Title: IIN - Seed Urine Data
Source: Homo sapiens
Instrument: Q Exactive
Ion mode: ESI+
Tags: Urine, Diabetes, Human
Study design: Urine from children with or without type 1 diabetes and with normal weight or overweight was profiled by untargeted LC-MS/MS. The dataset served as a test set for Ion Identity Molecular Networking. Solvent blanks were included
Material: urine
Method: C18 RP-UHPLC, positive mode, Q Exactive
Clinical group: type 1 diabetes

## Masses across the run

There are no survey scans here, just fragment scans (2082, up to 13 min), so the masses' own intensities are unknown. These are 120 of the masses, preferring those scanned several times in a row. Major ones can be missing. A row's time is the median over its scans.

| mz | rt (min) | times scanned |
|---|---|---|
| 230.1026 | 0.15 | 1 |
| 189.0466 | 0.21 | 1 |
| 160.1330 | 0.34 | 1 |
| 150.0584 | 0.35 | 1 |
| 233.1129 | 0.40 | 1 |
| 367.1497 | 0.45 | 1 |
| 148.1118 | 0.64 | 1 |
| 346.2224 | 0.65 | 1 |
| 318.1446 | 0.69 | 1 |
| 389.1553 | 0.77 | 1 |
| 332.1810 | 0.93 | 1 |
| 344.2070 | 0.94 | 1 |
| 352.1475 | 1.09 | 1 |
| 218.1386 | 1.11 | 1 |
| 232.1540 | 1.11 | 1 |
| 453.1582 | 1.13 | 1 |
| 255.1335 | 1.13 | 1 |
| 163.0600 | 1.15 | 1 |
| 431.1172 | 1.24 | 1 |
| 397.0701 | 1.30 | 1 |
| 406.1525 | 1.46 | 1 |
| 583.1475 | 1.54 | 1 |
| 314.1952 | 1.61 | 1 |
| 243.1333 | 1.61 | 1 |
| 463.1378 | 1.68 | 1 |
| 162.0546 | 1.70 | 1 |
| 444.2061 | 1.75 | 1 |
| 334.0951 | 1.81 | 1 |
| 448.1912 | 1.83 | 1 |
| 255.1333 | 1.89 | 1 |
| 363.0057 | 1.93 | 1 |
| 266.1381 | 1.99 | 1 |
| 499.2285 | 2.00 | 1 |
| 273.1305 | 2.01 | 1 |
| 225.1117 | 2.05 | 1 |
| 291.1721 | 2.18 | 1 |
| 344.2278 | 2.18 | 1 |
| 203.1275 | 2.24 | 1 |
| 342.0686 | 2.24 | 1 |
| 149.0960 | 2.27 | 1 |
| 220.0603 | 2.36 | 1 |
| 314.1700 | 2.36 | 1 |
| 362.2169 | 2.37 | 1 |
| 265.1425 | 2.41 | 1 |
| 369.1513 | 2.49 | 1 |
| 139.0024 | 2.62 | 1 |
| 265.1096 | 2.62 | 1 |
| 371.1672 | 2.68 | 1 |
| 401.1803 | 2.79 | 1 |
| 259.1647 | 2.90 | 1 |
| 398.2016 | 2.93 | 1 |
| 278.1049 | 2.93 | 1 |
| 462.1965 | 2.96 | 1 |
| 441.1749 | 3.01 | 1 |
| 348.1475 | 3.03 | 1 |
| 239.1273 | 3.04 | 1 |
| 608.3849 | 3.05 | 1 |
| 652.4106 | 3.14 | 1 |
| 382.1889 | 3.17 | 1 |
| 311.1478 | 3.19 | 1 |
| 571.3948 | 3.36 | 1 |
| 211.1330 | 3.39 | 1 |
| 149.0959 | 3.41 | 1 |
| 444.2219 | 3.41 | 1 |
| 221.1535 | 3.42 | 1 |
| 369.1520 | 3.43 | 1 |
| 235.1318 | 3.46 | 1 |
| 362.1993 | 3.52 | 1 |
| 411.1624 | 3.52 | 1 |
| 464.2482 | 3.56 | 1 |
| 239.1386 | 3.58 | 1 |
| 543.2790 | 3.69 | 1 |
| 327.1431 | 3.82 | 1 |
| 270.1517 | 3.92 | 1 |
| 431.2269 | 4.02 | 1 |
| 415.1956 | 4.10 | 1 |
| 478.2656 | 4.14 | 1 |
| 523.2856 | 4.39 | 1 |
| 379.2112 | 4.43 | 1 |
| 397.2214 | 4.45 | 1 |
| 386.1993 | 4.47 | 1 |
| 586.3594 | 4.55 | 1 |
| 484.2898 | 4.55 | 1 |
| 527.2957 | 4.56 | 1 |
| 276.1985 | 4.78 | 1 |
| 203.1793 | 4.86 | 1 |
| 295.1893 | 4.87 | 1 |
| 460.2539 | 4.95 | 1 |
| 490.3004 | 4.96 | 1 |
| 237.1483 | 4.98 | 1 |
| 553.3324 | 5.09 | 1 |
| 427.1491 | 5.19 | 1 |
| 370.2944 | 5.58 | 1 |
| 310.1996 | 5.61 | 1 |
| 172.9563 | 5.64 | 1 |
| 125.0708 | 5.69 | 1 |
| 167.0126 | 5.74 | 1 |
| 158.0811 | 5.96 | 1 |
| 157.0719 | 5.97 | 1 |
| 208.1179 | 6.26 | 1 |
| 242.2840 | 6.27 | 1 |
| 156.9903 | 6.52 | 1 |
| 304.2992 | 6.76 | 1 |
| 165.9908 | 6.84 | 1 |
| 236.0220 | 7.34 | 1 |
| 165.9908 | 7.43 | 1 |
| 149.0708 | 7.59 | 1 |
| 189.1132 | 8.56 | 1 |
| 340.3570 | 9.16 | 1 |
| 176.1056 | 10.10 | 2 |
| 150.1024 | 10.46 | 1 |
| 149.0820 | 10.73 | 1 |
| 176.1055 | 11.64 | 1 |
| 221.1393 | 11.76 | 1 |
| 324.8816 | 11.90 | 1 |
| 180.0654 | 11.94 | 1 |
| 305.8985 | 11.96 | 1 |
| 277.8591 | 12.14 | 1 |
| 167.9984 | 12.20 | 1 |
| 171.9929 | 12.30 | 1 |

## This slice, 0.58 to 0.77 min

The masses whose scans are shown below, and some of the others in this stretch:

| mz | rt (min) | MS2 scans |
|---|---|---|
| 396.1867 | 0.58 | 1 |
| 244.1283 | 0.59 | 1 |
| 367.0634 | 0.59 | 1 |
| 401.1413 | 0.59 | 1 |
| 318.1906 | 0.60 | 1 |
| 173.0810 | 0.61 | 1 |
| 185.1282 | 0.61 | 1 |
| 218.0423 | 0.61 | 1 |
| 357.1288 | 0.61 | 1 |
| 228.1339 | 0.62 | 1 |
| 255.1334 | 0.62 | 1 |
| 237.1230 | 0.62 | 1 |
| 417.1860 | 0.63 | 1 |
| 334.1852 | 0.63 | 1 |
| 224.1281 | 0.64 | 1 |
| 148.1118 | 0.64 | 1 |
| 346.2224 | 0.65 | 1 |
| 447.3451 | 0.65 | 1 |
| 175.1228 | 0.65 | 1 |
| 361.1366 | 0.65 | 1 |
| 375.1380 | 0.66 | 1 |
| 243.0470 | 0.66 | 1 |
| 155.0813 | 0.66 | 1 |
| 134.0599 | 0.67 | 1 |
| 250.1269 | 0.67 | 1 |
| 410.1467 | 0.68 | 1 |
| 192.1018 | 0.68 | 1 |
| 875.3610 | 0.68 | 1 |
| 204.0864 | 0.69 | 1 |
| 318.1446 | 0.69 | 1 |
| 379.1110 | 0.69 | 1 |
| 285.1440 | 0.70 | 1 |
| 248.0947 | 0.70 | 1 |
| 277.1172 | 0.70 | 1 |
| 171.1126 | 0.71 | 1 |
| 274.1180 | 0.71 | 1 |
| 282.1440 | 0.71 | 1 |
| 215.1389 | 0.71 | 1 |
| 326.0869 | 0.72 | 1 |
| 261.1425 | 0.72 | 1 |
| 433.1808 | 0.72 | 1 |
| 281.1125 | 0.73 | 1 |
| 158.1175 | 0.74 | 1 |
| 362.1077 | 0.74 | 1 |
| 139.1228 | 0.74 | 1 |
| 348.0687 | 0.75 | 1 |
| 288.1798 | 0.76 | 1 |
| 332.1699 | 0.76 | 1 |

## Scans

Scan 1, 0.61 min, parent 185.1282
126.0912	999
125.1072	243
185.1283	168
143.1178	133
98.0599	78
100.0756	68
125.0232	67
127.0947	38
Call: The ion is C9H17N2O2+. (p = 1.00). Class: Pyrrolidines.
Assigned peaks: 98.0599 C5H8NO+ (C4H9NO lost) | 100.0756 C5H10NO+ (C4H7NO lost) | 125.1072 C7H13N2+ (C2H4O2 lost) | 126.0912 C7H12NO+ (C2H5NO lost) | 143.1178 C7H15N2O+ (C2H2O lost) | 185.1283 C9H17N2O2+ precursor

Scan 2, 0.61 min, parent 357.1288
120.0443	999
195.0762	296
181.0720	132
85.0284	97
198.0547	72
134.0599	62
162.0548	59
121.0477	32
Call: Ion C15H21N2O8+, likely [M+H]+ of C15H20N2O8; structure open. (p = 0.92). Class: Carboxylic acids and derivatives.
Assigned peaks: 85.0284 C4H5O2+ | 120.0443 C7H6NO+ | 134.0599 C8H8NO+ | 162.0548 C9H8NO2+ (C6H13NO6 lost) | 195.0762 C9H11N2O3+ (C6H10O5 lost) | 198.0547 C12H8NO2+
Structure candidates for C15H20N2O8 [M+H]+, most likely first: O=C(O)CNC(=O)c1ccccc1NC1OC(CO)C(O)C(O)C1O (in silico), p=13% | O=C(O)CNC(=O)c1ccc(NC2OC(CO)C(O)C(O)C2O)cc1 (in silico), p=3% | other, p=84%

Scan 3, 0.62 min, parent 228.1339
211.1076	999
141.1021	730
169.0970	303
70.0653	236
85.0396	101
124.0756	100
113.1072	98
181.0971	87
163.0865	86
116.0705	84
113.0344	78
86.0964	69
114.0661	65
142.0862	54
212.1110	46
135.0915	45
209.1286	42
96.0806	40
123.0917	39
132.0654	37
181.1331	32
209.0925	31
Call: Ion C10H18N3O3+, likely [M+H]+ of C10H17N3O3; structure open. (p = 0.87). Class: Carboxylic acids and derivatives.
Assigned peaks: 70.0653 C4H8N+ (C6H10N2O3 lost) | 85.0396 C3H5N2O+ (C7H13NO2 lost) | 86.0964 C5H12N+ (C5H6N2O3 lost) | 96.0806 C6H10N+ (C4H8N2O3 lost) | 113.0344 C4H5N2O2+ (C6H13NO lost) | 113.1072 C6H13N2+ (C4H5NO3 lost) | 114.0661 C4H8N3O+ (C6H10O2 lost) | 116.0705 C5H10NO2+ (C5H8N2O lost) | 124.0756 C7H10NO+ (C3H8N2O2 lost) | 135.0915 C8H11N2+ (C2H7NO3 lost) | 141.1021 C7H13N2O+ (C3H5NO2 lost) | 142.0862 C7H12NO2+ (C3H6N2O lost) | 163.0865 C9H11N2O+ | 169.0970 C8H13N2O2+ (C2H5NO lost) | 181.0971 C9H13N2O2+ (CH5NO lost) | 211.1076 C10H15N2O3+ (NH3 lost)
Structure candidates for C10H17N3O3 [M+H]+, most likely first: Cordycedipeptide A, CCC(C)C1NC(=O)C(CC(N)=O)NC1=O, p=39% | CC(C)CC1NC(=O)C(CC(N)=O)NC1=O, p=20% | other, p=41%

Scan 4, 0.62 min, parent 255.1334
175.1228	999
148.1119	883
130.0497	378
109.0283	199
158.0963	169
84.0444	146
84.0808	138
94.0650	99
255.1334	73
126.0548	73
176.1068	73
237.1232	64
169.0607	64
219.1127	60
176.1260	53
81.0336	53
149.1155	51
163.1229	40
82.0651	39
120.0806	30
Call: Ion C12H19N2O4+, likely [M+H]+ of C12H18N2O4; structure open. (p = 0.96). Class: Carboxylic acids and derivatives.
Assigned peaks: 81.0336 C5H5O+ (C7H14N2O3 lost) | 84.0444 C4H6NO+ (C8H13NO3 lost) | 84.0808 C5H10N+ (C7H9NO4 lost) | 94.0650 C6H8N+ (C6H11NO4 lost) | 109.0283 C6H5O2+ (C6H14N2O2 lost) | 126.0548 C6H8NO2+ (C6H11NO2 lost) | 130.0497 C5H8NO3+ (C7H11NO lost) | 148.1119 C10H14N+ (C2H5NO4 lost) | 158.0963 C11H12N+ | 163.1229 C10H15N2+ (C2H4O4 lost) | 169.0607 C7H9N2O3+ (C5H10O lost) | 175.1228 C11H15N2+ (CH4O4 lost) | 176.1068 C11H14NO+ (CH5NO3 lost) | 219.1127 C12H15N2O2+ (2 H2O lost) | 237.1232 C12H17N2O3+ (H2O lost) | 255.1334 C12H19N2O4+ precursor
Structure candidates for C12H18N2O4 [M+H]+, most likely first: pyrraline, NC(CCCCn1c(C=O)ccc1CO)C(=O)O, p=21% | CCC=CC=CC(=O)NC(CCC(N)=O)C(=O)O (in silico), p=3% | other, p=76%

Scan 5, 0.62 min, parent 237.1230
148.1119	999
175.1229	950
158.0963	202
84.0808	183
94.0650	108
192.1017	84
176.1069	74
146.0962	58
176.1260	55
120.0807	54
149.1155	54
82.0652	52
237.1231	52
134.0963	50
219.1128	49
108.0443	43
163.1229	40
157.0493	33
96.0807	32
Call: Comes out with scan 4, and together they fit one molecule, C12H18N2O4, as [M+H]+ there and [M+H-H2O]+ here. That would make the ion C12H17N2O3+.
Assigned peaks: 82.0652 C5H8N+ (C7H9NO3 lost) | 84.0808 C5H10N+ (C7H7NO3 lost) | 94.0650 C6H8N+ (C6H9NO3 lost) | 108.0443 C6H6NO+ (C6H11NO2 lost) | 120.0807 C8H10N+ (C4H7NO3 lost) | 134.0963 C9H12N+ (C3H5NO3 lost) | 146.0962 C10H12N+ (C2H5NO3 lost) | 148.1119 C10H14N+ (C2H3NO3 lost) | 158.0963 C11H12N+ (CH5NO3 lost) | 175.1229 C11H15N2+ (CH2O3 lost) | 176.1069 C11H14NO+ (CH3NO2 lost) | 192.1017 C11H14NO2+ (CH3NO lost) | 219.1128 C12H15N2O2+ (H2O lost) | 237.1231 C12H17N2O3+ precursor
Structure candidates for C12H18N2O4 [M+H-H2O]+, most likely first: pyrraline, NC(CCCCn1c(C=O)ccc1CO)C(=O)O, p=25% | other, p=75%

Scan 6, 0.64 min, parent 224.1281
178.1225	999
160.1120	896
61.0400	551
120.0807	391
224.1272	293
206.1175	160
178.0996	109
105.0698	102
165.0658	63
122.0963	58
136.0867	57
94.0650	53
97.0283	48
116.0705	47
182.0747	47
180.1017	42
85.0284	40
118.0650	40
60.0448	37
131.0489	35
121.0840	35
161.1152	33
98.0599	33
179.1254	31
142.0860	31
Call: The ion is C12H18NO3+. (p = 1.00). Class: Carboxylic acids and derivatives.
Assigned peaks: 85.0284 C4H5O2+ (C8H13NO lost) | 94.0650 C6H8N+ (C6H10O3 lost) | 97.0283 C5H5O2+ (C7H13NO lost) | 105.0698 C8H9+ (C4H9NO3 lost) | 116.0705 C5H10NO2+ (C7H8O lost) | 118.0650 C8H8N+ (C4H10O3 lost) | 120.0807 C8H10N+ (C4H8O3 lost) | 122.0963 C8H12N+ (C4H6O3 lost) | 160.1120 C11H14N+ (CH2O2 + H2O lost) | 178.0996 C11H14O2+• | 178.1225 C11H16NO+ (CH2O2 lost) | 180.1017 C10H14NO2+ (C2H4O lost) | 206.1175 C12H16NO2+ (H2O lost) | 224.1272 C12H18NO3+ precursor

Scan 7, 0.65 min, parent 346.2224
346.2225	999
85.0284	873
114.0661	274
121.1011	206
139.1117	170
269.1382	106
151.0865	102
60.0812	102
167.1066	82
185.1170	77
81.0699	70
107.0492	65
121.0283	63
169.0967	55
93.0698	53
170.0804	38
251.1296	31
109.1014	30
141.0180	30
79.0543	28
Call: Level 3: CAR 10:1;O2 | C17H31NO6 | [M+H]+. Only the carbons, unsaturation and extra oxygens of the chain are known.
Assigned peaks: 60.0812 C3H10N+ | 81.0699 C6H9+ | 85.0284 C4H5O2+ | 93.0698 C7H9+ | 107.0492 C7H7O+ | 121.0283 C7H5O2+ | 121.1011 C9H13+ | 139.1117 C9H15O+ | 167.1066 C10H15O2+ (C7H17NO4 lost) | 170.0804 C8H12NO3+ (C9H20O3 lost) | 185.1170 C10H17O3+ (C7H15NO3 lost) | 269.1382 C14H21O5+ | 346.2225 C17H32NO6+ precursor

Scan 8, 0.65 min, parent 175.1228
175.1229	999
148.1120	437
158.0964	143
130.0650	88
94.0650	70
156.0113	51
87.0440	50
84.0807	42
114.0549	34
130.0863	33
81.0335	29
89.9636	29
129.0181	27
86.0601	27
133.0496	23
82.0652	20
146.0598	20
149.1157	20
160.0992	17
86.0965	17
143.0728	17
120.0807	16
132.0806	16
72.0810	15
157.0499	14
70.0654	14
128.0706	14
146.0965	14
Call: The ion is C11H15N2+. May be an in-source fragment. (p = 1.00).
Assigned peaks: 82.0652 C5H8N+ (C6H7N lost) | 84.0807 C5H10N+ (C6H5N lost) | 94.0650 C6H8N+ (C5H7N lost) | 130.0650 C9H8N+ (C2H7N lost) | 148.1120 C10H14N+ (HCN lost) | 158.0964 C11H12N+ (NH3 lost) | 175.1229 C11H15N2+ precursor

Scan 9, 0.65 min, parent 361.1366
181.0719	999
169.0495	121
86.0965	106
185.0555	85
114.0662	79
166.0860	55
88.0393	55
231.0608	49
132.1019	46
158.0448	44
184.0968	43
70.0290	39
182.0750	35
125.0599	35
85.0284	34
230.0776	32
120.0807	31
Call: The ion is C14H17N8O4+. (p = 1.00).
Assigned peaks: 86.0965 C5H12N+ | 88.0393 C3H6NO2+ | 114.0662 C4H8N3O+ | 158.0448 C6H8NO4+ | 166.0860 C9H12NO2+ (C5H5N7O2 lost) | 169.0495 C8H9O4+ (C6H8N8 lost) | 181.0719 C7H9N4O2+ (C7H8N4O2 lost) | 184.0968 C9H14NO3+ (C5H3N7O lost) | 185.0555 C7H9N2O4+ (C7H8N6 lost)

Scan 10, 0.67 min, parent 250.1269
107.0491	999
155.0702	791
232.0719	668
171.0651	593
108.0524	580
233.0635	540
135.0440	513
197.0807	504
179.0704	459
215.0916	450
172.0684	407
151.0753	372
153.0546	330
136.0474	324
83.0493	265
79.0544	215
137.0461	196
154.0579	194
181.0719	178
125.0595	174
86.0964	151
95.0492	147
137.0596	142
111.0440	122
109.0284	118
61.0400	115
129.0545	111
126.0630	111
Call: Ion C10H20NO6+, likely [M+NH4]+ of C10H16O6; structure open. (p = 0.98).
Assigned peaks: 79.0544 C6H7+ | 83.0493 C5H7O+ (C5H13NO5 lost) | 95.0492 C6H7O+ | 107.0491 C7H7O+ | 109.0284 C6H5O2+ | 111.0440 C6H7O2+ | 125.0595 C7H9O2+ | 129.0545 C6H9O3+ (C4H11NO3 lost) | 135.0440 C8H7O2+ | 137.0596 C8H9O2+ | 151.0753 C9H11O2+ | 153.0546 C8H9O3+ | 155.0702 C8H11O3+ | 171.0651 C8H11O4+ | 179.0704 C10H11O3+ | 197.0807 C10H13O4+ (2 H2O + NH3 lost) | 215.0916 C10H15O5+ (H2O + NH3 lost)

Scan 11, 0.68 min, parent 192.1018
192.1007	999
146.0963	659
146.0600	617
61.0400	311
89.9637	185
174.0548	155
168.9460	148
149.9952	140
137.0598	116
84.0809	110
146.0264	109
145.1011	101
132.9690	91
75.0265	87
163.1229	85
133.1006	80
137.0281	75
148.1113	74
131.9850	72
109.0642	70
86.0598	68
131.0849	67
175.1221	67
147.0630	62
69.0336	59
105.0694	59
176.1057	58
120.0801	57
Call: The ion is C11H14NO2+. (p = 0.99).
Assigned peaks: 69.0336 C4H5O+ (C7H9NO lost) | 84.0809 C5H10N+ (C6H4O2 lost) | 86.0598 C4H8NO+ (C7H6O lost) | 105.0694 C8H9+ (C3H5NO2 lost) | 109.0642 C7H9O+ (C4H5NO lost) | 120.0801 C8H10N+ (C3H4O2 lost) | 131.0849 C10H11+ (CH3NO2 lost) | 133.1006 C10H13+ (CHNO2 lost) | 137.0598 C8H9O2+ (C3H5N lost) | 146.0600 C9H8NO+ (C2H6O lost) | 146.0963 C10H12N+ (CH2O2 lost) | 148.1113 C10H14N+ (CO2 lost) | 192.1007 C11H14NO2+ precursor

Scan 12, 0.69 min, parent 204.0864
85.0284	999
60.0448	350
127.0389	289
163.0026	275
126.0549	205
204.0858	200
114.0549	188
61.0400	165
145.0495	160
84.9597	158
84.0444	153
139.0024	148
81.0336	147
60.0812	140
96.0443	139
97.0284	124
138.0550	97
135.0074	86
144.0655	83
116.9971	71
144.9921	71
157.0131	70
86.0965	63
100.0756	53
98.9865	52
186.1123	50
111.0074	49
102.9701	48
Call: The ion is C8H14NO5+. (p = 1.00).
Assigned peaks: 60.0448 C2H6NO+ (C6H8O4 lost) | 60.0812 C3H10N+ (C5H4O5 lost) | 81.0336 C5H5O+ (C3H9NO4 lost) | 84.0444 C4H6NO+ (C4H8O4 lost) | 85.0284 C4H5O2+ (C4H9NO3 lost) | 86.0965 C5H12N+ (C3H2O5 lost) | 96.0443 C5H6NO+ (C3H8O4 lost) | 97.0284 C5H5O2+ (C3H9NO3 lost) | 100.0756 C5H10NO+ (C3H4O4 lost) | 111.0074 C5H3O3+ | 114.0549 C5H8NO2+ (C3H6O3 lost) | 126.0549 C6H8NO2+ (C2H6O3 lost) | 127.0389 C6H7O3+ (C2H7NO2 lost) | 138.0550 C7H8NO2+ | 144.0655 C6H10NO3+ (C2H4O2 lost) | 145.0495 C6H9O4+ (C2H5NO lost) | 204.0858 C8H14NO5+ precursor

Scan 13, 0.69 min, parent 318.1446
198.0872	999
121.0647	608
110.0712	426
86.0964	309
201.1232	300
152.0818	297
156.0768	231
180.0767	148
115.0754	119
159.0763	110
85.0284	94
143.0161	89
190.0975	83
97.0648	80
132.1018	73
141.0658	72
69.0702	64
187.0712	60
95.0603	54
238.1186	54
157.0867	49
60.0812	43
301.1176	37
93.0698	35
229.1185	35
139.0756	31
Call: Ion C16H20N3O4+, likely [M+H]+ of C16H19N3O4; structure open. (p = 0.86). Class: Carboxylic acids and derivatives.
Assigned peaks: 60.0812 C3H10N+ | 69.0702 C5H9+ | 85.0284 C4H5O2+ | 86.0964 C5H12N+ | 95.0603 C5H7N2+ | 97.0648 C6H9O+ | 110.0712 C5H8N3+ | 115.0754 C6H11O2+ | 121.0647 C8H9O+ (C8H11N3O3 lost) | 132.1018 C6H14NO2+ (C10H6N2O2 lost) | 141.0658 C6H9N2O2+ (C10H11NO2 lost) | 152.0818 C7H10N3O+ (C9H10O3 lost) | 156.0768 C6H10N3O2+ (C10H10O2 lost) | 157.0867 C8H13O3+ (C8H7N3O lost) | 159.0763 C6H11N2O3+ (C10H9NO lost) | 180.0767 C8H10N3O2+ (C8H10O2 lost) | 187.0712 C7H11N2O4+ (C9H9N lost) | 190.0975 C10H12N3O+ (C6H8O3 lost) | 198.0872 C8H12N3O3+ (C8H8O lost) | 238.1186 C11H16N3O3+ (C5H4O lost)

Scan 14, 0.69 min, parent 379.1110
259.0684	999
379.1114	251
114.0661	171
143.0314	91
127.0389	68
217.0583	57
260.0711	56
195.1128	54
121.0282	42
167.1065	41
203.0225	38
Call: Appears at about the same time as scan 2, and the two masses fit one molecule, C15H20N2O8, as [M+H]+ there and [M+Na]+ here. So this ion is probably C15H20N2NaO8+.
Assigned peaks: 121.0282 C7H5O2+ | 127.0389 C6H7O3+ | 143.0314 C4H8NaO4+ | 167.1065 C10H15O2+ | 195.1128 C10H15N2O2+ (C5H5NaO6 lost) | 217.0583 C9H10N2NaO3+ (C6H10O5 lost) | 259.0684 C11H12N2NaO4+ (C4H8O4 lost) | 379.1114 C15H20N2NaO8+ precursor

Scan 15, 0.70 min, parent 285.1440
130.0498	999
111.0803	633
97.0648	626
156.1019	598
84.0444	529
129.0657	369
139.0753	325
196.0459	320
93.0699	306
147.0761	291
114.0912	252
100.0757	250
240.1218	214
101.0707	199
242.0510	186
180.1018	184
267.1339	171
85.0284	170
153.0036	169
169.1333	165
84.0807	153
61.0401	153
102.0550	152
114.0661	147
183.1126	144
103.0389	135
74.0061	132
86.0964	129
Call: Ion formula probably C13H21N2O5+. (p = 0.56).
Assigned peaks: 84.0444 C4H6NO+ | 84.0807 C5H10N+ | 85.0284 C4H5O2+ | 86.0964 C5H12N+ (C8H9NO5 lost) | 93.0699 C7H9+ (C6H12N2O5 lost) | 97.0648 C6H9O+ (C7H12N2O4 lost) | 100.0757 C5H10NO+ (C8H11NO4 lost) | 101.0707 C4H9N2O+ (C9H12O4 lost) | 102.0550 C4H8NO2+ (C9H13NO3 lost) | 103.0389 C4H7O3+ (C9H14N2O2 lost) | 111.0803 C7H11O+ (C6H10N2O4 lost) | 114.0912 C6H12NO+ (C7H9NO4 lost) | 129.0657 C5H9N2O2+ (C8H12O3 lost) | 130.0498 C5H8NO3+ (C8H13NO2 lost) | 139.0753 C8H11O2+ (C5H10N2O3 lost) | 147.0761 C5H11N2O3+ (C8H10O2 lost) | 156.1019 C8H14NO2+ (C5H7NO3 lost) | 169.1333 C9H17N2O+ (C4H4O4 lost) | 180.1018 C10H14NO2+ (C3H7NO3 lost) | 183.1126 C9H15N2O2+ (C4H6O3 lost) | 267.1339 C13H19N2O4+ (H2O lost)

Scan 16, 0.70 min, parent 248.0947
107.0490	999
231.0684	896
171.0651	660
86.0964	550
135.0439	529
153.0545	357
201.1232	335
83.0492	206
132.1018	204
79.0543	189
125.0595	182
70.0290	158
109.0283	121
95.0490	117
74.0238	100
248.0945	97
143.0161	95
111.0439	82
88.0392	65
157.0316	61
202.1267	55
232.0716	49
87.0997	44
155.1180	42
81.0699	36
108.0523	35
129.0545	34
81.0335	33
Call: The ion is C10H18NO4S+. (p = 0.97).
Assigned peaks: 79.0543 C6H7+ (C4H11NO4S lost) | 83.0492 C5H7O+ (C5H11NO3S lost) | 95.0490 C6H7O+ (C4H11NO3S lost) | 107.0490 C7H7O+ | 109.0283 C6H5O2+ | 111.0439 C6H7O2+ (C4H11NO2S lost) | 125.0595 C7H9O2+ (C3H9NO2S lost) | 135.0439 C8H7O2+ | 143.0161 C6H7O2S+ (C4H11NO2 lost) | 153.0545 C8H9O3+ | 157.0316 C7H9O2S+ (C3H9NO2 lost) | 171.0651 C8H11O4+ (C2H7NS lost) | 231.0684 C10H15O4S+ (NH3 lost) | 248.0945 C10H18NO4S+ precursor

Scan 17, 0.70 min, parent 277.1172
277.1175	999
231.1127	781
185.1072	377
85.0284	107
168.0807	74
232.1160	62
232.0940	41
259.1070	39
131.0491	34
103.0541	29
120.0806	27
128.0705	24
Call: Ion C14H17N2O4+, likely [M+H]+ of C14H16N2O4; structure open. (p = 0.94). Class: Carboxylic acids and derivatives.
Assigned peaks: 85.0284 C4H5O2+ (C10H12N2O2 lost) | 131.0491 C9H7O+ (C5H10N2O3 lost) | 168.0807 C12H10N+ (C2H7NO4 lost) | 185.1072 C12H13N2+ (C2H4O4 lost) | 231.1127 C13H15N2O2+ (CH2O2 lost) | 259.1070 C14H15N2O3+ (H2O lost) | 277.1175 C14H17N2O4+ precursor
Structure candidates for C14H16N2O4 [M+H]+, most likely first: N#CCCC(NC(Cc1ccccc1)C(=O)O)C(=O)O (in silico), p=16% | other, p=84%

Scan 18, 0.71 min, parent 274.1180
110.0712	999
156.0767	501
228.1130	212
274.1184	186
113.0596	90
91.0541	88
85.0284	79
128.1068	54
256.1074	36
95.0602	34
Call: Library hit: O=C(Cc1ccccc1)NC(Cc1cnc[nH]1)C(=O)O; C14H15N3O3; [M+H]+.
Assigned peaks: 91.0541 C7H7+ benzyl/tropylium | 95.0602 C5H7N2+ (C9H9NO3 lost) | 110.0712 C5H8N3+ histidine immonium | 156.0767 C6H10N3O2+ (*NC(Cc1cnc[nH]1)C(=O)O) | 228.1130 C13H14N3O+ (CH2O2 lost) | 256.1074 C14H14N3O2+ (H2O lost) | 274.1184 C14H16N3O3+ precursor

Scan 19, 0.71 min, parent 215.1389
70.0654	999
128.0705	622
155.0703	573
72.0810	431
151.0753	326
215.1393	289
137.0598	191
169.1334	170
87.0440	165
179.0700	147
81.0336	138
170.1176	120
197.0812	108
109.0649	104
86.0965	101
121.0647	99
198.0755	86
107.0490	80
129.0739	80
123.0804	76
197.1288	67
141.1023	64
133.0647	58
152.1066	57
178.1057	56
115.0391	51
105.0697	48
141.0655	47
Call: Ion C10H19N2O3+, likely [M+H]+ of C10H18N2O3; structure open. (p = 0.92). Class: Carboxylic acids and derivatives.
Assigned peaks: 70.0654 C4H8N+ (C6H11NO3 lost) | 72.0810 C4H10N+ (C6H9NO3 lost) | 81.0336 C5H5O+ (C5H14N2O2 lost) | 86.0965 C5H12N+ (C5H7NO3 lost) | 87.0440 C4H7O2+ (C6H12N2O lost) | 105.0697 C8H9+ | 107.0490 C7H7O+ | 109.0649 C7H9O+ (C3H10N2O2 lost) | 115.0391 C5H7O3+ (C5H12N2 lost) | 121.0647 C8H9O+ | 123.0804 C8H11O+ (C2H8N2O2 lost) | 128.0705 C6H10NO2+ (C4H9NO lost) | 133.0647 C9H9O+ | 137.0598 C8H9O2+ | 141.0655 C6H9N2O2+ (C4H10O lost) | 141.1023 C7H13N2O+ (C3H6O2 lost) | 151.0753 C9H11O2+ | 152.1066 C9H14NO+ (CH5NO2 lost) | 155.0703 C8H11O3+ (C2H8N2 lost) | 169.1334 C9H17N2O+ (CH2O2 lost) | 170.1176 C9H16NO2+ (CH3NO lost) | 197.1288 C10H17N2O2+ (H2O lost) | 215.1393 C10H19N2O3+ precursor
Structure candidates for C10H18N2O3 [M+H]+, most likely first: H-Pro-Val-OH, CC(C)C(NC(=O)C1CCCN1)C(=O)O, p=22% | other, p=78%

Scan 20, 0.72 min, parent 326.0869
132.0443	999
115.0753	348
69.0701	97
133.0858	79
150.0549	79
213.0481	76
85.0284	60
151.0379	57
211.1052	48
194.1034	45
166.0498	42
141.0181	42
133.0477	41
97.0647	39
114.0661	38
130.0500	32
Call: Ion C14H16NO8+, likely [M+H]+ of C14H15NO8; structure open. (p = 0.92).
Assigned peaks: 69.0701 C5H9+ | 85.0284 C4H5O2+ | 115.0753 C6H11O2+ | 132.0443 C8H6NO+ (C6H10O7 lost) | 141.0181 C6H5O4+ (C8H11NO4 lost) | 150.0549 C8H8NO2+ (C6H8O6 lost) | 151.0379 C8H7O3+ (C6H9NO5 lost) | 166.0498 C8H8NO3+ (C6H8O5 lost)
Structure candidates for C14H15NO8 [M+H]+, most likely first: O=C1Nc2ccccc2C1OC1OC(C(=O)O)C(O)C(O)C1O (in silico), p=8% | Dihyroxy-1H-indole glucuronide I, O=C(O)C1OC(Oc2cc3[nH]ccc3cc2O)C(O)C(O)C1O, p=3% | other, p=89%

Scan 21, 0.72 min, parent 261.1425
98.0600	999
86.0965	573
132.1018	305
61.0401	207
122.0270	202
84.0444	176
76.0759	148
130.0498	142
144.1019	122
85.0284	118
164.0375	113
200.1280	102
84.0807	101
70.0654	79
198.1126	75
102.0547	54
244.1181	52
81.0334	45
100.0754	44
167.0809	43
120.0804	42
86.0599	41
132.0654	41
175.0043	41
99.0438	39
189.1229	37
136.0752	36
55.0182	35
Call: Small ions: 132.1018 C6H14NO2+, 130.0498 C5H8NO3+, 102.0547 C4H8NO2+, 98.0600 C5H8NO+, 86.0965 C5H12N+, 84.0807 C5H10N+, 76.0759 C3H10NO+, 70.0654 C4H8N+. Commonly read as 86.0965 (leucine or isoleucine immonium), though other structures fit.

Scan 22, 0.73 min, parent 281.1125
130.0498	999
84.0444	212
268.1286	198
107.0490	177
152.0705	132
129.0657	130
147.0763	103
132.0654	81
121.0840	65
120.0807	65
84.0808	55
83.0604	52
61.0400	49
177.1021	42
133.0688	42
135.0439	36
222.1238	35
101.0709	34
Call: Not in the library, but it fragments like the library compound (NC(=O)CCC(NC(=O)CCc1ccccc1)C(=O)O) offset by +1.9793 = +O -CH2. Formula C13H16N2O5, [M+H]+. The formula is firmer than the structure.
Assigned peaks: 83.0604 C4H7N2+ (C9H10O5 lost) | 84.0444 C4H6NO+ (C9H11NO4 lost) | 84.0808 C5H10N+ (C8H7NO5 lost) | 101.0709 C4H9N2O+ (C9H8O4 lost) | 107.0490 C7H7O+ (C6H10N2O4 lost) | 129.0657 C5H9N2O2+ (C8H8O3 lost) | 130.0498 C5H8NO3+ (C8H9NO2 lost) | 135.0439 C8H7O2+ (C5H10N2O3 lost) | 147.0763 C5H11N2O3+ (C8H6O2 lost) | 152.0705 C8H10NO2+ (C5H7NO3 lost)

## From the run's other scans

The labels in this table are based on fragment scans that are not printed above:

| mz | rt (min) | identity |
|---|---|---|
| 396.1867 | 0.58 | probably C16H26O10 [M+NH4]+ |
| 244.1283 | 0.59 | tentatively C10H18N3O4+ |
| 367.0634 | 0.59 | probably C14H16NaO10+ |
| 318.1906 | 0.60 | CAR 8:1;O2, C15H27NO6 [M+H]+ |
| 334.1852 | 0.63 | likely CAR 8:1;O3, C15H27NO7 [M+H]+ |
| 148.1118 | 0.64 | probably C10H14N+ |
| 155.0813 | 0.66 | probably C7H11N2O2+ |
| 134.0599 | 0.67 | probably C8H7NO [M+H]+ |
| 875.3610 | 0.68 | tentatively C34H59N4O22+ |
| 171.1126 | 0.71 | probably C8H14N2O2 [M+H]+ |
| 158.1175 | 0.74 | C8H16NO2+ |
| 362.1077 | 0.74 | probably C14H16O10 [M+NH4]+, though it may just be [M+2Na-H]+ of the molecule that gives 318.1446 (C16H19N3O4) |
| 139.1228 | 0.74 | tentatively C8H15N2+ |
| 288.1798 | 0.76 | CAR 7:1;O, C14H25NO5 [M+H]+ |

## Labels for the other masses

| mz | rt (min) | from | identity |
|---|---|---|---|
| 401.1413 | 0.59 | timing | probably [M+Na]+ of the molecule that gives 396.1867 (C16H26O10) |
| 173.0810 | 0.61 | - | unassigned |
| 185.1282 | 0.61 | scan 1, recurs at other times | C9H17N2O2+ (perhaps background, or a peak's tail) |
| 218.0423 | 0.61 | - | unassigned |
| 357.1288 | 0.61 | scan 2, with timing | probably [M+H]+ of the molecule that gives 379.1110 (C15H20N2O8) |
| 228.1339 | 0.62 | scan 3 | probably C10H17N3O3 [M+H]+ |
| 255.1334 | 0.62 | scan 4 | probably C12H18N2O4 [M+H]+ |
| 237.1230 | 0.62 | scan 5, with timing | probably [M+H-H2O]+ of the molecule that gives 255.1334 (C12H18N2O4) |
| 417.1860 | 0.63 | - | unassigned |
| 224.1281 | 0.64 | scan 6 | C12H18NO3+ |
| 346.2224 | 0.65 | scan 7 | CAR 10:1;O2, C17H31NO6 [M+H]+ |
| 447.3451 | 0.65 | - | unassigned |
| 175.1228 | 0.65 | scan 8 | C11H15N2+ |
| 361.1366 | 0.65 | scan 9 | C14H17N8O4+ |
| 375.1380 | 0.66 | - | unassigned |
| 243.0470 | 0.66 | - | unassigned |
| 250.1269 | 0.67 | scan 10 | probably C10H16O6 [M+NH4]+ |
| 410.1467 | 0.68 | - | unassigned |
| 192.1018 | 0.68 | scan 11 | C11H14NO2+ |
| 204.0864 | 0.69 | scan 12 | C8H14NO5+ |
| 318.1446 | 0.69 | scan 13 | probably C16H19N3O4 [M+H]+ |
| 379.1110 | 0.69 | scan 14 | probably C15H20N2O8 [M+Na]+ |
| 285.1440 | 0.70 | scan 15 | tentatively C13H21N2O5+ |
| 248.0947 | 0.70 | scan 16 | C10H18NO4S+ |
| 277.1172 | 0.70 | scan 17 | probably C14H16N2O4 [M+H]+ |
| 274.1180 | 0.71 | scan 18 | putatively O=C(Cc1ccccc1)NC(Cc1cnc[nH]1)C(=O)O, C14H15N3O3 [M+H]+ |
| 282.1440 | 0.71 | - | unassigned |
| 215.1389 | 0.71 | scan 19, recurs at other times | probably C10H18N2O3 [M+H]+ (perhaps background, or a peak's tail) |
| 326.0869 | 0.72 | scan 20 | probably C14H15NO8 [M+H]+ |
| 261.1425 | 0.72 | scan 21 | unassigned |
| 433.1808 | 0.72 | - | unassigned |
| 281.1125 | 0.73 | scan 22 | probably C13H16N2O5 [M+H]+ |
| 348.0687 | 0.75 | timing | probably [M+Na]+ of the molecule that gives 326.0869 (C14H15NO8) |
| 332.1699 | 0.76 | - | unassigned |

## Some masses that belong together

- At 0.58 min, 2 masses probably come from one molecule, C16H26O10: 396.1867 [M+NH4]+ and 401.1413 [M+Na]+.
- At 0.62 min, 2 masses probably come from one molecule, C12H18N2O4: 255.1334 [M+H]+ and 237.1230 [M+H-H2O]+.
- At 0.69 min, 2 masses probably come from one molecule, C15H20N2O8: 379.1110 [M+Na]+ and 357.1288 [M+H]+.
- At 0.72 min, 2 masses probably come from one molecule, C14H15NO8: 326.0869 [M+H]+ and 348.0687 [M+Na]+.